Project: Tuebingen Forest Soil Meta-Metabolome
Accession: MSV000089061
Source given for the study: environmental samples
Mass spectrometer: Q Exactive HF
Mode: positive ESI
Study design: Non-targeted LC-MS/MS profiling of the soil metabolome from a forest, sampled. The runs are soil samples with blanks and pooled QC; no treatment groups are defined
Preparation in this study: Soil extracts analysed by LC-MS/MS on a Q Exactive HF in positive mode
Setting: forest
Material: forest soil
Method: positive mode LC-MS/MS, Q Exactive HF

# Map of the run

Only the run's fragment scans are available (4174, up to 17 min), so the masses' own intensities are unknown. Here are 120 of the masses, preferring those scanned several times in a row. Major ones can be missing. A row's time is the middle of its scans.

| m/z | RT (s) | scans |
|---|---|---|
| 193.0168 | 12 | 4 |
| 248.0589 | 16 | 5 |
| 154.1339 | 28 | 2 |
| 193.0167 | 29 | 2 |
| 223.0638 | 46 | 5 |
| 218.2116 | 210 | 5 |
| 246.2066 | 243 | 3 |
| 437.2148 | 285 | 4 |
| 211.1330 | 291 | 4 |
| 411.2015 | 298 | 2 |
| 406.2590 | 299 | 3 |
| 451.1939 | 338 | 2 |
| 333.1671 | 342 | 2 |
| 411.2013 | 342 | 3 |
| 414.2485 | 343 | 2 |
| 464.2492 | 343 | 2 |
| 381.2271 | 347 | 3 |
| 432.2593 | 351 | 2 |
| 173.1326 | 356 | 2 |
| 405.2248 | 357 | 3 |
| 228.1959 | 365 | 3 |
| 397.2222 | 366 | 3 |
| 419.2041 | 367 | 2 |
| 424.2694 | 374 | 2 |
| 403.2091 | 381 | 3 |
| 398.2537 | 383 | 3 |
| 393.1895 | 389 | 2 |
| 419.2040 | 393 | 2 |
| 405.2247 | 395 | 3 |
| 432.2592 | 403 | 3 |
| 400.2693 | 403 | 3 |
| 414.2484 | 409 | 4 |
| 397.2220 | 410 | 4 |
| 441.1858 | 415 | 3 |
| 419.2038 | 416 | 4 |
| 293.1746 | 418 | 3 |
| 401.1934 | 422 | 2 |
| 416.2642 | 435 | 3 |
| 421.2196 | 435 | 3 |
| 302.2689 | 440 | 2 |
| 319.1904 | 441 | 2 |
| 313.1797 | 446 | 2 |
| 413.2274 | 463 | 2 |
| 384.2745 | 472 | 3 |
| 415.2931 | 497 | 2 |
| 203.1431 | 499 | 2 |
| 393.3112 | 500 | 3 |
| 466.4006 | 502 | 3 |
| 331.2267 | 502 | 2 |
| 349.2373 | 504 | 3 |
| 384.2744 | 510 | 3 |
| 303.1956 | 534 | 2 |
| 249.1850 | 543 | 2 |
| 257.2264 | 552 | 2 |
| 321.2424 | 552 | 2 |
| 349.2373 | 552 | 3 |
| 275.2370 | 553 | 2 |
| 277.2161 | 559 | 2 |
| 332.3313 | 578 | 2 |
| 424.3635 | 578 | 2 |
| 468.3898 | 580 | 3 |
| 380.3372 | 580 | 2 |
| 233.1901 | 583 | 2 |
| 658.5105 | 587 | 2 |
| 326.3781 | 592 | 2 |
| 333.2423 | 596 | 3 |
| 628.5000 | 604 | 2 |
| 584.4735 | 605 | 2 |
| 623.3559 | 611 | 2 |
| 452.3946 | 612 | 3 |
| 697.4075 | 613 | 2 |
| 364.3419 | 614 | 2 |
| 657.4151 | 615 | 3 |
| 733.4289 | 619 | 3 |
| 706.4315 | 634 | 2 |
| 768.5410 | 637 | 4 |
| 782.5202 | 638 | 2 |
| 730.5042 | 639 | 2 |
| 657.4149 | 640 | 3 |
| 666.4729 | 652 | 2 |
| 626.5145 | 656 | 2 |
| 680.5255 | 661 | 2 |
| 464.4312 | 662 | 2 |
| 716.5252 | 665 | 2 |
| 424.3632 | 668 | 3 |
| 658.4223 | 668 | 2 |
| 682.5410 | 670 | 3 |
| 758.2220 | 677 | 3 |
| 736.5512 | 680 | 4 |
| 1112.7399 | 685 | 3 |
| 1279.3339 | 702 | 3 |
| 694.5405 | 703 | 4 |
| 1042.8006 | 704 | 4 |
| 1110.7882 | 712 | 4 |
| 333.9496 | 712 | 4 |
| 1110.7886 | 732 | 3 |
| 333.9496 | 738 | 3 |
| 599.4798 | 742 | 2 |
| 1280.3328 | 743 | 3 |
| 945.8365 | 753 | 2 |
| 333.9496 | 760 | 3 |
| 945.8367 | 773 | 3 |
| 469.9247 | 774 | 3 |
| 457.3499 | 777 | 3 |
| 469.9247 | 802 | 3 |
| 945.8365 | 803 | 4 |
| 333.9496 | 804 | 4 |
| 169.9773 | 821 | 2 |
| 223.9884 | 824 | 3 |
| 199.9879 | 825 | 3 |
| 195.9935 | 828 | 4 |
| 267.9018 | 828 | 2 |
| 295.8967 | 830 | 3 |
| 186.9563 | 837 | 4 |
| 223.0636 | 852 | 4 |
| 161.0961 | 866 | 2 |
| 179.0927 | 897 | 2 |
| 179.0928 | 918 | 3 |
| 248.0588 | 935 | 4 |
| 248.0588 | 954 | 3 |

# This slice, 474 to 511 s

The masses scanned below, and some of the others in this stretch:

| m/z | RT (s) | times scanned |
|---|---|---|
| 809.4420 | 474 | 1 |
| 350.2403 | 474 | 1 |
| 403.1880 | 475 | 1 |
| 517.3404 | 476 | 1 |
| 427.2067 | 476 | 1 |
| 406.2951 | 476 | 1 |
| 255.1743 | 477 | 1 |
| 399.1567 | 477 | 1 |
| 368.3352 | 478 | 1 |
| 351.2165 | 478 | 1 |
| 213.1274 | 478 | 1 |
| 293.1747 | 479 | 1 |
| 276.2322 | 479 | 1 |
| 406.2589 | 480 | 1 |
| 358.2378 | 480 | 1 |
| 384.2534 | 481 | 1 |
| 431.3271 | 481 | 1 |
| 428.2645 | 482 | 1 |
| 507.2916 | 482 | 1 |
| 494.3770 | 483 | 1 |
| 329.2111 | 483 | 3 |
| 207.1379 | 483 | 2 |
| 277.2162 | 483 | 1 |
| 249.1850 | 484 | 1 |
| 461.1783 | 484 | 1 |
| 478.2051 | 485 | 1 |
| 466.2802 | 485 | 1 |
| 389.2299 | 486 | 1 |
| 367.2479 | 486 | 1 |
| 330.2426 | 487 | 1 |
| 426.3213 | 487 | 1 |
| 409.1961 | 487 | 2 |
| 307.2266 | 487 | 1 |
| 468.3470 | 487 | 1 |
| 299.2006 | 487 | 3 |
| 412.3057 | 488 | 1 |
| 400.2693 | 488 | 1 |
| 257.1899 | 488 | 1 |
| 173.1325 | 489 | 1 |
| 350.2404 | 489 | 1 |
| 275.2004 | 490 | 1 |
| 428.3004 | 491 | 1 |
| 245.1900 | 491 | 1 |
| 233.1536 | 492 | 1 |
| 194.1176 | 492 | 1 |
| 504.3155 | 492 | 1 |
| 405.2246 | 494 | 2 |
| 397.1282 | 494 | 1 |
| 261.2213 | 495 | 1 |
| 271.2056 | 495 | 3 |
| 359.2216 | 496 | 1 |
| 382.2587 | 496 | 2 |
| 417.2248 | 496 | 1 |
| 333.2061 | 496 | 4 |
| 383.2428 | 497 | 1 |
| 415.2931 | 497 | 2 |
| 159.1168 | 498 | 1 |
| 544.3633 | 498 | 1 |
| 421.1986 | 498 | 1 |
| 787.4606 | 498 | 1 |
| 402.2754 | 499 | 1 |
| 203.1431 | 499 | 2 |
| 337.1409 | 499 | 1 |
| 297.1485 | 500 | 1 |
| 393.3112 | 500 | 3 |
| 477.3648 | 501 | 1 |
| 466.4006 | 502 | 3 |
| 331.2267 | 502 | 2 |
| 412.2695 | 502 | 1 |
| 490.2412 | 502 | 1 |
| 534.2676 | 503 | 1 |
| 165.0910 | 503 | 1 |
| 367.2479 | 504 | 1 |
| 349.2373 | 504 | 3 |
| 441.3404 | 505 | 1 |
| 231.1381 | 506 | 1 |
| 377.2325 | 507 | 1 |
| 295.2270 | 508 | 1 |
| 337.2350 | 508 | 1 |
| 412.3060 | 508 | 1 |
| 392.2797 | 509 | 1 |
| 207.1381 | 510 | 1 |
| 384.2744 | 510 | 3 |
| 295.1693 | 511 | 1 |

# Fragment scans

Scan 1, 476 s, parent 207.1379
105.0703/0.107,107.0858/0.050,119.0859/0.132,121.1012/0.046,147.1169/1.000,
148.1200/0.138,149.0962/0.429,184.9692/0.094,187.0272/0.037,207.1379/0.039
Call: Composition C13H19O2+; not identified further.
Peak assignments:
- m/z 105.0703 C8H9+
- m/z 107.0858 C8H11+
- m/z 119.0859 C9H11+ (C4H8O2 lost)
- m/z 147.1169 C11H15+ (C2H4O2 lost)
- m/z 149.0962 C10H13O+ (C3H6O lost)
- m/z 207.1379 C13H19O2+ (precursor)

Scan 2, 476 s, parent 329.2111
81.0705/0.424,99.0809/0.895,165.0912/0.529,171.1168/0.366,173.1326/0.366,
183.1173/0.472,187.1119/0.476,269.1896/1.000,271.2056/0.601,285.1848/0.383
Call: Composition C21H29O3+; not identified further.
Peak assignments:
- m/z 81.0705 C6H9+
- m/z 99.0809 C6H11O+
- m/z 165.0912 C10H13O2+
- m/z 171.1168 C13H15+
- m/z 173.1326 C13H17+
- m/z 183.1173 C14H15+
- m/z 187.1119 C13H15O+
- m/z 269.1896 C19H25O+ (C2H4O2 lost)
- m/z 271.2056 C19H27O+ (C2H2O2 lost)
- m/z 285.1848 C19H25O2+ (C2H4O lost)
Candidates for C21H28O3 [M+H]+, with the chance of each:
- methyl 7-oxodehydroabietate, COC(=O)C1(C)CCCC2(C)c3ccc(C(C)C)cc3C(=O)CC12, p=0.11
- none of these, p=0.89

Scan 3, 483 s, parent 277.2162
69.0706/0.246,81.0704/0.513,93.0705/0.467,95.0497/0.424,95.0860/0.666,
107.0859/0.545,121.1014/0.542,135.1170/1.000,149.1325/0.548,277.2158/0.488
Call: Composition C18H29O2+; not identified further.
Peak assignments:
- m/z 69.0706 C5H9+
- m/z 81.0704 C6H9+
- m/z 93.0705 C7H9+
- m/z 95.0497 C6H7O+
- m/z 95.0860 C7H11+
- m/z 107.0859 C8H11+
- m/z 135.1170 C10H15+
- m/z 149.1325 C11H17+
- m/z 277.2158 C18H29O2+ (precursor)

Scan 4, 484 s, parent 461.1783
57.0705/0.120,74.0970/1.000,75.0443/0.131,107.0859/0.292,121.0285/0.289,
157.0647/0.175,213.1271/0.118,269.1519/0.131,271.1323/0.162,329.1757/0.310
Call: Low-mass fragments fit 157.0647 C11H9O+, 107.0859 C8H11+, 75.0443 C3H7O2+, 74.0970 C4H12N+.

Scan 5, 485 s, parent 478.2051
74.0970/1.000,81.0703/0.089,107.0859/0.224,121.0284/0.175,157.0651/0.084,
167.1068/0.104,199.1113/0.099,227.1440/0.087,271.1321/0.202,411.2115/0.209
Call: Low-mass fragments fit 121.0284 C7H5O2+, 107.0859 C8H11+, 81.0703 C6H9+, 74.0970 C4H12N+.

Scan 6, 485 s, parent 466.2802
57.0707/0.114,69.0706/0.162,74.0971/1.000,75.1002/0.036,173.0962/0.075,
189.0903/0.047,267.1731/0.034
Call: Composition C25H40NO7+; not identified further. This scan alone may not settle the call.
Peak assignments:
- m/z 57.0707 C4H9+
- m/z 69.0706 C5H9+
- m/z 173.0962 C12H13O+

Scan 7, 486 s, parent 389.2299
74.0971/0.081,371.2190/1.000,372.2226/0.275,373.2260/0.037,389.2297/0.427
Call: Likely Arbaprostil, CCCCCC(C)(O)C=CC1C(O)CC(=O)C1CC=CCCCC(=O)O (C21H34O5, [M+Na]+). Class: Fatty Acyls.
Peak assignments:
- m/z 371.2190 C21H32NaO4+ (H2O lost)
- m/z 389.2297 C21H34NaO5+ (precursor)
Candidates for C21H34O5 [M+Na]+, with the chance of each:
- Arbaprostil, CCCCCC(C)(O)C=CC1C(O)CC(=O)C1CC=CCCCC(=O)O, p=0.72
- none of these, p=0.28

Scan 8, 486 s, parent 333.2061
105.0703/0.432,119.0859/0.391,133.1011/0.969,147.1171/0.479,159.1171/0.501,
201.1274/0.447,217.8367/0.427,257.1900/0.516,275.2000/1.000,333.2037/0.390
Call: Ion C20H29O4+, likely [M+H]+ of C20H28O4; structure open.
Peak assignments:
- m/z 105.0703 C8H9+
- m/z 119.0859 C9H11+
- m/z 147.1171 C11H15+
- m/z 159.1171 C12H15+
- m/z 201.1274 C14H17O+
- m/z 257.1900 C18H25O+ (C2H4O3 lost)
- m/z 333.2037 C20H29O4+ (precursor)
Candidates for C20H28O4 [M+H]+, with the chance of each:
- Marrubiin, CC1CC2OC(=O)C3(C)CCCC(C)(C23)C1(O)CCc1ccoc1, p=0.44
- CC(C)c1ccc2c(c1)C(OO)CC1C(C)(C(=O)O)CCCC21C, p=0.04
- none of these, p=0.52

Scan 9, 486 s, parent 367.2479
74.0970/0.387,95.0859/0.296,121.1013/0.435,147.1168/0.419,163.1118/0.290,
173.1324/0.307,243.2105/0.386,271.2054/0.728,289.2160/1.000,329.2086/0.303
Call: Appears at about the same time as scan 7, and together they fit one molecule, C21H34O5, as [M+Na]+ there and [M+H]+ here. So this ion is probably C21H35O5+.
Peak assignments:
- m/z 95.0859 C7H11+
- m/z 147.1168 C11H15+
- m/z 163.1118 C11H15O+
- m/z 173.1324 C13H17+
- m/z 243.2105 C18H27+
- m/z 271.2054 C19H27O+
- m/z 289.2160 C19H29O2+ (C2H6O3 lost)

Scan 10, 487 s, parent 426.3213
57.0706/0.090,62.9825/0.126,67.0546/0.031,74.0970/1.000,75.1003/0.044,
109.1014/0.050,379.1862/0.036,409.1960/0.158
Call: Ion formula probably C24H44NO5+.
Peak assignments:
- m/z 57.0706 C4H9+
- m/z 74.0970 C4H12N+
- m/z 109.1014 C8H13+

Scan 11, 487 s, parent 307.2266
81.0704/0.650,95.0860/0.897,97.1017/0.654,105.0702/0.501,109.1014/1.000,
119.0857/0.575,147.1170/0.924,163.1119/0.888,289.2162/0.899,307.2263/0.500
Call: Composition C19H31O3+; not identified further.
Peak assignments:
- m/z 81.0704 C6H9+
- m/z 95.0860 C7H11+
- m/z 97.1017 C7H13+
- m/z 105.0702 C8H9+
- m/z 109.1014 C8H13+
- m/z 119.0857 C9H11+
- m/z 147.1170 C11H15+
- m/z 163.1119 C11H15O+
- m/z 289.2162 C19H29O2+ (H2O lost)
- m/z 307.2263 C19H31O3+ (precursor)

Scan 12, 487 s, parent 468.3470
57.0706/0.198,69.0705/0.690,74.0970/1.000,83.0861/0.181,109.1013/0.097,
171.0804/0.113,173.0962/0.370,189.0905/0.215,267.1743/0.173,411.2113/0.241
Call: Composition C30H46NO3+; not identified further.
Peak assignments:
- m/z 57.0706 C4H9+
- m/z 69.0705 C5H9+
- m/z 83.0861 C6H11+
- m/z 109.1013 C8H13+
- m/z 171.0804 C12H11O+
- m/z 173.0962 C12H13O+
- m/z 189.0905 C12H13O2+
- m/z 267.1743 C19H23O+

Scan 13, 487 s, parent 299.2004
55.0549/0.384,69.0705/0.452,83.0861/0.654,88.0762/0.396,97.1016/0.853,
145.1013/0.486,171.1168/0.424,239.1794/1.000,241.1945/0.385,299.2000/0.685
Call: Mass differences fit C2H4O2 to 239.1794. Low-mass fragments fit 171.1168 C13H15+, 145.1013 C11H13+, 97.1016 C7H13+, 88.0762 C4H10NO+, 83.0861 C6H11+, 69.0705 C5H9+.

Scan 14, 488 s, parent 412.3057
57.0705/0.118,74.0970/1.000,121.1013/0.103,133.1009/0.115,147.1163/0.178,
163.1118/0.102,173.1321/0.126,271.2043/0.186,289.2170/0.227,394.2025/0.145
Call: Ion formula probably C23H42NO5+.
Peak assignments:
- m/z 57.0705 C4H9+
- m/z 147.1163 C11H15+
- m/z 163.1118 C11H15O+
- m/z 173.1321 C13H17+

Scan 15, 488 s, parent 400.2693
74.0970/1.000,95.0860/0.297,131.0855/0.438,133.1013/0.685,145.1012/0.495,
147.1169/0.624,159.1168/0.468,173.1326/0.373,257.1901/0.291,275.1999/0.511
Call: Composition C21H38NO6+; not identified further. Class: Prenol lipids.
Peak assignments:
- m/z 95.0860 C7H11+
- m/z 131.0855 C10H11+
- m/z 145.1012 C11H13+
- m/z 147.1169 C11H15+
- m/z 159.1168 C12H15+
- m/z 173.1326 C13H17+
- m/z 257.1901 C18H25O+

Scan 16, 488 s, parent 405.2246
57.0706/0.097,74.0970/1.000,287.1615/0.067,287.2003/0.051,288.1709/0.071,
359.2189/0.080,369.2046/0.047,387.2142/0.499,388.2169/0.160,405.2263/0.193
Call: Ion C21H34NaO6+, likely [M+Na]+ of C21H34O6; structure open. Some main peaks are unassigned, so the spectrum may be mixed.

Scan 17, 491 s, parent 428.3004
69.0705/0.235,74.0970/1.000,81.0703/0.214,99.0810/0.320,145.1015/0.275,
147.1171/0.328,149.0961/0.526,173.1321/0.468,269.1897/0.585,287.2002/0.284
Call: Composition C23H42NO6+; not identified further.
Peak assignments:
- m/z 69.0705 C5H9+
- m/z 81.0703 C6H9+
- m/z 99.0810 C6H11O+
- m/z 145.1015 C11H13+
- m/z 147.1171 C11H15+
- m/z 149.0961 C10H13O+
- m/z 173.1321 C13H17+

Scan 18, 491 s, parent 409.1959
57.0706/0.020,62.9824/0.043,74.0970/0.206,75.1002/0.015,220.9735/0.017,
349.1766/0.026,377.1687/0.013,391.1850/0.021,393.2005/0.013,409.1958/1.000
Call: Mass differences fit C2H4O2 to 349.1766. Low-mass fragments fit 74.0970 C4H12N+. Candidate ion formulas, none certain: C20H29N2O7+ 0.26.

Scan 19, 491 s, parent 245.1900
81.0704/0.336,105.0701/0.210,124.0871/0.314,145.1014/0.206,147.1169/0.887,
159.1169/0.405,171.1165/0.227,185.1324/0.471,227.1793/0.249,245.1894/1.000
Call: Composition C17H25O+; not identified further.
Peak assignments:
- m/z 81.0704 C6H9+
- m/z 105.0701 C8H9+
- m/z 145.1014 C11H13+
- m/z 147.1169 C11H15+ (C6H10O lost)
- m/z 159.1169 C12H15+ (C5H10O lost)
- m/z 171.1165 C13H15+ (C4H10O lost)
- m/z 185.1324 C14H17+ (C3H8O lost)
- m/z 227.1793 C17H23+ (H2O lost)
- m/z 245.1894 C17H25O+ (precursor)

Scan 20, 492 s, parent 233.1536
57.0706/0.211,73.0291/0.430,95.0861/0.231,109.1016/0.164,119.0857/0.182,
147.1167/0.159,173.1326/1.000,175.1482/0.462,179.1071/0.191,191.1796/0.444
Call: Composition C15H21O2+; not identified further.
Peak assignments:
- m/z 57.0706 C4H9+
- m/z 73.0291 C3H5O2+
- m/z 95.0861 C7H11+
- m/z 109.1016 C8H13+
- m/z 119.0857 C9H11+
- m/z 147.1167 C11H15+ (C4H6O2 lost)
- m/z 173.1326 C13H17+ (C2H4O2 lost)
- m/z 175.1482 C13H19+ (C2H2O2 lost)
- m/z 179.1071 C11H15O2+ (C4H6 lost)

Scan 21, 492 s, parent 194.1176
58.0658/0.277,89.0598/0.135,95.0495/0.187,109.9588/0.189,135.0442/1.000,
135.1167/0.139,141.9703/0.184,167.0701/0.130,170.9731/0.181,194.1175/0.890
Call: Ion C11H16NO2+, likely [M+H]+ of C11H15NO2; structure open.
Peak assignments:
- m/z 58.0658 C3H8N+
- m/z 95.0495 C6H7O+ (C5H9NO lost)
- m/z 135.0442 C8H7O2+ (C3H9N lost)
- m/z 135.1167 C10H15+ (CHNO2 lost)
- m/z 194.1175 C11H16NO2+ (precursor)

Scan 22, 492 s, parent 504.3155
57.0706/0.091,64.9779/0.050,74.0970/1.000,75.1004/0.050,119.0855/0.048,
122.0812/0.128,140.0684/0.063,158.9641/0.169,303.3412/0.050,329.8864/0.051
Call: Low-mass fragments fit 122.0812 C4H12NO3+, 74.0970 C4H12N+.

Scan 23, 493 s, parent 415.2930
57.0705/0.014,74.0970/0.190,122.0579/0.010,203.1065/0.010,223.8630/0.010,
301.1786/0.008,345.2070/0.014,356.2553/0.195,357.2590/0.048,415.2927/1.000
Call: Ion formula probably C23H40N2NaO3+. Another ion of the same compound would help confirm this.

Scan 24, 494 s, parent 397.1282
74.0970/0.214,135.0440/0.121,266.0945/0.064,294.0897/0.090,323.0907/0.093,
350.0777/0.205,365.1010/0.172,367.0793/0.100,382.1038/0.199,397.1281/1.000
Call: Ion formula probably C22H21O7+.

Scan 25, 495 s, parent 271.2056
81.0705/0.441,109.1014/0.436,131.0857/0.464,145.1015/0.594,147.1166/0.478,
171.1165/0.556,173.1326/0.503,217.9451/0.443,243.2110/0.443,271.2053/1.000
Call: Mass differences fit CO to 243.2110. Low-mass fragments fit 173.1326 C13H17+, 145.1015 C11H13+, 131.0857 C10H11+, 109.1014 C8H13+, 81.0705 C6H9+.

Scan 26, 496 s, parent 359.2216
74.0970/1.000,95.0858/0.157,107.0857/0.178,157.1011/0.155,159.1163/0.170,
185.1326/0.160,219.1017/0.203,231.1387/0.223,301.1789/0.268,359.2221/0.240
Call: Ion C22H31O4+, likely [M+H]+ of C22H30O4; structure open.
Peak assignments:
- m/z 95.0858 C7H11+
- m/z 107.0857 C8H11+
- m/z 157.1011 C12H13+
- m/z 159.1163 C12H15+
- m/z 185.1326 C14H17+
- m/z 219.1017 C13H15O3+
- m/z 231.1387 C15H19O2+
- m/z 359.2221 C22H31O4+ (precursor)

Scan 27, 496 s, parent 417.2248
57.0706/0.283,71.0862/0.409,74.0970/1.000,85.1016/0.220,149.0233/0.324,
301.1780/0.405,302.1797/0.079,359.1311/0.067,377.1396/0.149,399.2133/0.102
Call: Ion formula probably C22H34NaO6+. Another ion of the same compound would help confirm this.
Peak assignments:
- m/z 57.0706 C4H9+
- m/z 71.0862 C5H11+
- m/z 85.1016 C6H13+
- m/z 149.0233 C8H5O3+
- m/z 301.1780 C17H26NaO3+

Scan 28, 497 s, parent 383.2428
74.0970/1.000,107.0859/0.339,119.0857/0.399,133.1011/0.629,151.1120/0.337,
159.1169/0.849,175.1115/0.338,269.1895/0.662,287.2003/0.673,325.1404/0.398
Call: Ion formula probably C21H35O6+.
Peak assignments:
- m/z 107.0859 C8H11+
- m/z 119.0857 C9H11+
- m/z 151.1120 C10H15O+
- m/z 159.1169 C12H15+
- m/z 175.1115 C12H15O+
- m/z 287.2003 C19H27O2+

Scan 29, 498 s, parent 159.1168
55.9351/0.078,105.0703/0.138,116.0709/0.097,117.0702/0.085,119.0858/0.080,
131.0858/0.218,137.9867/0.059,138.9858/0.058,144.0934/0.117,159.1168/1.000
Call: Composition C12H15+; not identified further.

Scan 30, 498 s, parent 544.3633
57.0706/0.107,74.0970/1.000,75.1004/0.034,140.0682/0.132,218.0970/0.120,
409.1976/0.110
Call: Composition C32H50NO6+; not identified further. Another ion of the same compound would help confirm this.
Peak assignments:
- m/z 57.0706 C4H9+
- m/z 74.0970 C4H12N+
- m/z 218.0970 C16H12N+

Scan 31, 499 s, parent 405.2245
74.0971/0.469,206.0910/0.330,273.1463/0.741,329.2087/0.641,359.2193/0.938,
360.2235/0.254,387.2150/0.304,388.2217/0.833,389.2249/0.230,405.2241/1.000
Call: Ion C21H34NaO6+, likely [M+Na]+ of C21H34O6; structure open.
Peak assignments:
- m/z 273.1463 C15H22NaO3+
- m/z 329.2087 C19H30NaO3+ (C2H4O3 lost)
- m/z 359.2193 C20H32NaO4+ (CH2O2 lost)
- m/z 387.2150 C21H32NaO5+ (H2O lost)
- m/z 388.2217 C21H33NaO5+•
- m/z 405.2241 C21H34NaO6+ (precursor)

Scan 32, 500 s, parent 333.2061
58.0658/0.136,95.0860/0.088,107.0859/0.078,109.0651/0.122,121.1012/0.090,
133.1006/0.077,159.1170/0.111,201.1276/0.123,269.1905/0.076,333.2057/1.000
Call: Composition C20H29O4+; not identified further.
Peak assignments:
- m/z 95.0860 C7H11+
- m/z 107.0859 C8H11+
- m/z 109.0651 C7H9O+
- m/z 159.1170 C12H15+
- m/z 201.1276 C14H17O+
- m/z 269.1905 C19H25O+ (CH2O2 + H2O lost)
- m/z 333.2057 C20H29O4+ (precursor)

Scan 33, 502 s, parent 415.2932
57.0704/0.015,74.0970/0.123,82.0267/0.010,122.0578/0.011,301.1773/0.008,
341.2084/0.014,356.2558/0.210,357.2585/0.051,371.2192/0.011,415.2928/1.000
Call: Ion formula probably C23H40N2NaO3+. Another ion of the same compound would help confirm this.
Peak assignments:
- m/z 57.0704 C4H9+
- m/z 74.0970 C4H12N+
- m/z 82.0267 C2H5NNaO+
- m/z 122.0578 C5H9NNaO+
- m/z 356.2558 C21H35NNaO2+ (C2H5NO lost)
- m/z 415.2928 C23H40N2NaO3+ (precursor)

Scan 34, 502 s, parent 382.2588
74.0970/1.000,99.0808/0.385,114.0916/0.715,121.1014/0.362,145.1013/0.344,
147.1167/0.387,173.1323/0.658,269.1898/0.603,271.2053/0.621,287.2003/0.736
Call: Composition C21H36NO5+; not identified further.
Peak assignments:
- m/z 99.0808 C6H11O+
- m/z 145.1013 C11H13+
- m/z 147.1167 C11H15+
- m/z 173.1323 C13H17+
- m/z 269.1898 C19H25O+
- m/z 271.2053 C19H27O+
- m/z 287.2003 C19H27O2+

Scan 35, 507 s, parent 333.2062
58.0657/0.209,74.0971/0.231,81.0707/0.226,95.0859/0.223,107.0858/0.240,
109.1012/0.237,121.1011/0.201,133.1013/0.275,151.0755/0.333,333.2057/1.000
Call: Composition C20H29O4+; not identified further.
Peak assignments:
- m/z 81.0707 C6H9+
- m/z 95.0859 C7H11+
- m/z 107.0858 C8H11+
- m/z 109.1012 C8H13+
- m/z 151.0755 C9H11O2+
- m/z 333.2057 C20H29O4+ (precursor)
Candidates for C20H28O4 [M+H]+, with the chance of each:
- CC1=C(C=O)CC2C1(C)CCC(C)C2(C)CCC1=CC(=O)OC1O, p=0.06
- CC1=C(C=O)CC2C1(C)CCC(C)C2(C)CCC(C=O)=CC(=O)O, p=0.04
- none of these, p=0.90

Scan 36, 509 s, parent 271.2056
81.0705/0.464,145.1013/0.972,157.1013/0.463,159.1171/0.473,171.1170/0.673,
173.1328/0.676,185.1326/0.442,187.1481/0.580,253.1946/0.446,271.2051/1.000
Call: Composition C19H27O+; not identified further.
Peak assignments:
- m/z 81.0705 C6H9+
- m/z 145.1013 C11H13+
- m/z 157.1013 C12H13+
- m/z 159.1171 C12H15+
- m/z 171.1170 C13H15+
- m/z 173.1328 C13H17+ (C6H10O lost)
- m/z 185.1326 C14H17+ (C5H10O lost)
- m/z 187.1481 C14H19+ (C5H8O lost)
- m/z 271.2051 C19H27O+ (precursor)

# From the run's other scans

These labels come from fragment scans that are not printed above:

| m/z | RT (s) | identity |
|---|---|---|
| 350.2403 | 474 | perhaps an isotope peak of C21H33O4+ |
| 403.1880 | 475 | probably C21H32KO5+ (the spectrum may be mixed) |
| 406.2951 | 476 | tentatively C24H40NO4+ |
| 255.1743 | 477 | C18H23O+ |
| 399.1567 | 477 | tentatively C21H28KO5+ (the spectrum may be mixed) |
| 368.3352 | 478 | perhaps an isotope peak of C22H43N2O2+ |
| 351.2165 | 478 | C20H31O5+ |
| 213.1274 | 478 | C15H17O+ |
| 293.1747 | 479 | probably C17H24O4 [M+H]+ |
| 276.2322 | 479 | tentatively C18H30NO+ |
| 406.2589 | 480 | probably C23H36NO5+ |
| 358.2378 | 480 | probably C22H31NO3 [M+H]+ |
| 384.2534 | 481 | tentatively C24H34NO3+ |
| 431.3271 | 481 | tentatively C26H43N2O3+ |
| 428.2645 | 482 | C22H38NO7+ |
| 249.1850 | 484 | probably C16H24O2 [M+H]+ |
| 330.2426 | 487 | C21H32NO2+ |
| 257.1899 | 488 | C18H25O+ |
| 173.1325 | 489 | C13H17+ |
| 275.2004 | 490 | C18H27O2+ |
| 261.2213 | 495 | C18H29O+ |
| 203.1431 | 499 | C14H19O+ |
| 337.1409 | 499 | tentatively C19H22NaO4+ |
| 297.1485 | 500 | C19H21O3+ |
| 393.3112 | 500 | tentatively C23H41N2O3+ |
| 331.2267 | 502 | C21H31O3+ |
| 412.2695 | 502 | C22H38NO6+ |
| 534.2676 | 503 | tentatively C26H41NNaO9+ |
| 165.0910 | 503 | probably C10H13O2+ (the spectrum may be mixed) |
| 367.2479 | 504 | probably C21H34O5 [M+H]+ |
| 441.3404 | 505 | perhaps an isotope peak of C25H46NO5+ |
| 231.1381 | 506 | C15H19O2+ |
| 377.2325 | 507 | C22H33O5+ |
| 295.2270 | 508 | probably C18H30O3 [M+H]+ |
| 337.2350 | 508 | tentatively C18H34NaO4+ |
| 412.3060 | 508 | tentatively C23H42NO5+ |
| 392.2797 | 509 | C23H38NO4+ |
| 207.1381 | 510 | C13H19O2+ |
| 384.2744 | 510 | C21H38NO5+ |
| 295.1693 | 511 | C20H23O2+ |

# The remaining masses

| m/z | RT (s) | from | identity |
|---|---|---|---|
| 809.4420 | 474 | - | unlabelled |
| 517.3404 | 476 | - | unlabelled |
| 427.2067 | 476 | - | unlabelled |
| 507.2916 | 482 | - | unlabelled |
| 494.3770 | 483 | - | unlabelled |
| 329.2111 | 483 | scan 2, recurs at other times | C21H29O3+ (perhaps background, or a peak's tail) |
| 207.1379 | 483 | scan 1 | C13H19O2+ |
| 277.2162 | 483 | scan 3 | C18H29O2+ |
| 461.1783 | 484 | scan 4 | unlabelled |
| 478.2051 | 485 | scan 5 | unlabelled |
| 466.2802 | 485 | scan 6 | probably C25H40NO7+ |
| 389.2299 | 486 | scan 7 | likely Arbaprostil, C21H34O5 [M+Na]+ |
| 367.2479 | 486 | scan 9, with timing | probably [M+H]+ of the molecule that gives 389.2299 (likely Arbaprostil) |
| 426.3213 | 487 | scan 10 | tentatively C24H44NO5+ |
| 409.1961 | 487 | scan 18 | unlabelled |
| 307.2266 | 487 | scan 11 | C19H31O3+ |
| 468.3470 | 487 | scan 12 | C30H46NO3+ |
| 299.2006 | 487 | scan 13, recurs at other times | unlabelled (perhaps background, or a peak's tail) |
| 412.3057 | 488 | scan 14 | tentatively C23H42NO5+ |
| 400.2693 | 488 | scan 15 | C21H38NO6+ |
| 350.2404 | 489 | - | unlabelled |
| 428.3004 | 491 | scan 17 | C23H42NO6+ |
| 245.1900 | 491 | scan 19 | C17H25O+ |
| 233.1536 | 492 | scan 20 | C15H21O2+ |
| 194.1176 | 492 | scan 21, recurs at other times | probably C11H15NO2 [M+H]+ (perhaps background, or a peak's tail) |
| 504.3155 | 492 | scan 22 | unlabelled |
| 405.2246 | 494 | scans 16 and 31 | probably C21H34O6 [M+Na]+ (the spectrum may be mixed) |
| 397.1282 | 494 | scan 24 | tentatively C22H21O7+ |
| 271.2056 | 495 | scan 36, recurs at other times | C19H27O+ (perhaps background, or a peak's tail) |
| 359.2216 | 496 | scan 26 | probably C22H30O4 [M+H]+ |
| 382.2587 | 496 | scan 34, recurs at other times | C21H36NO5+ (perhaps background, or a peak's tail) |
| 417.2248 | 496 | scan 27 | tentatively C22H34NaO6+ |
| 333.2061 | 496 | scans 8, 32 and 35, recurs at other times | probably C20H28O4 [M+H]+ (perhaps background, or a peak's tail) |
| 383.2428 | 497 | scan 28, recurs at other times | tentatively C21H35O6+ (perhaps background, or a peak's tail) |
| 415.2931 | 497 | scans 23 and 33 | tentatively C23H40N2NaO3+ |
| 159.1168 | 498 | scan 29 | probably C12H15+ |
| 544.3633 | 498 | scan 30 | probably C32H50NO6+ |
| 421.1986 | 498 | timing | probably [M+K]+ of the molecule that gives 405.2246 (C21H34O6) |
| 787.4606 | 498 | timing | probably [2M+Na]+ of the molecule that gives 405.2246 (C21H34O6) |
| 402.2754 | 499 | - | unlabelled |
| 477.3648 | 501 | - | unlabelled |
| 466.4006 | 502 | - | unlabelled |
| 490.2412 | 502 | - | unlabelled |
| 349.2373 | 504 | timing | probably [M+H-H2O]+ of the molecule that gives 367.2479 (C21H34O5) |

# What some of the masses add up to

- At 486 s, 2 masses probably come from one molecule, likely Arbaprostil (C21H34O5): 389.2299 [M+Na]+ and 367.2479 [M+H]+.
- At 494 s, 3 masses probably come from one molecule, C21H34O6: 405.2246 [M+Na]+, 421.1986 [M+K]+ and 787.4606 [2M+Na]+.
- At 504 s, 2 masses probably come from one molecule, C21H34O5: 367.2479 [M+H]+ and 349.2373 [M+H-H2O]+.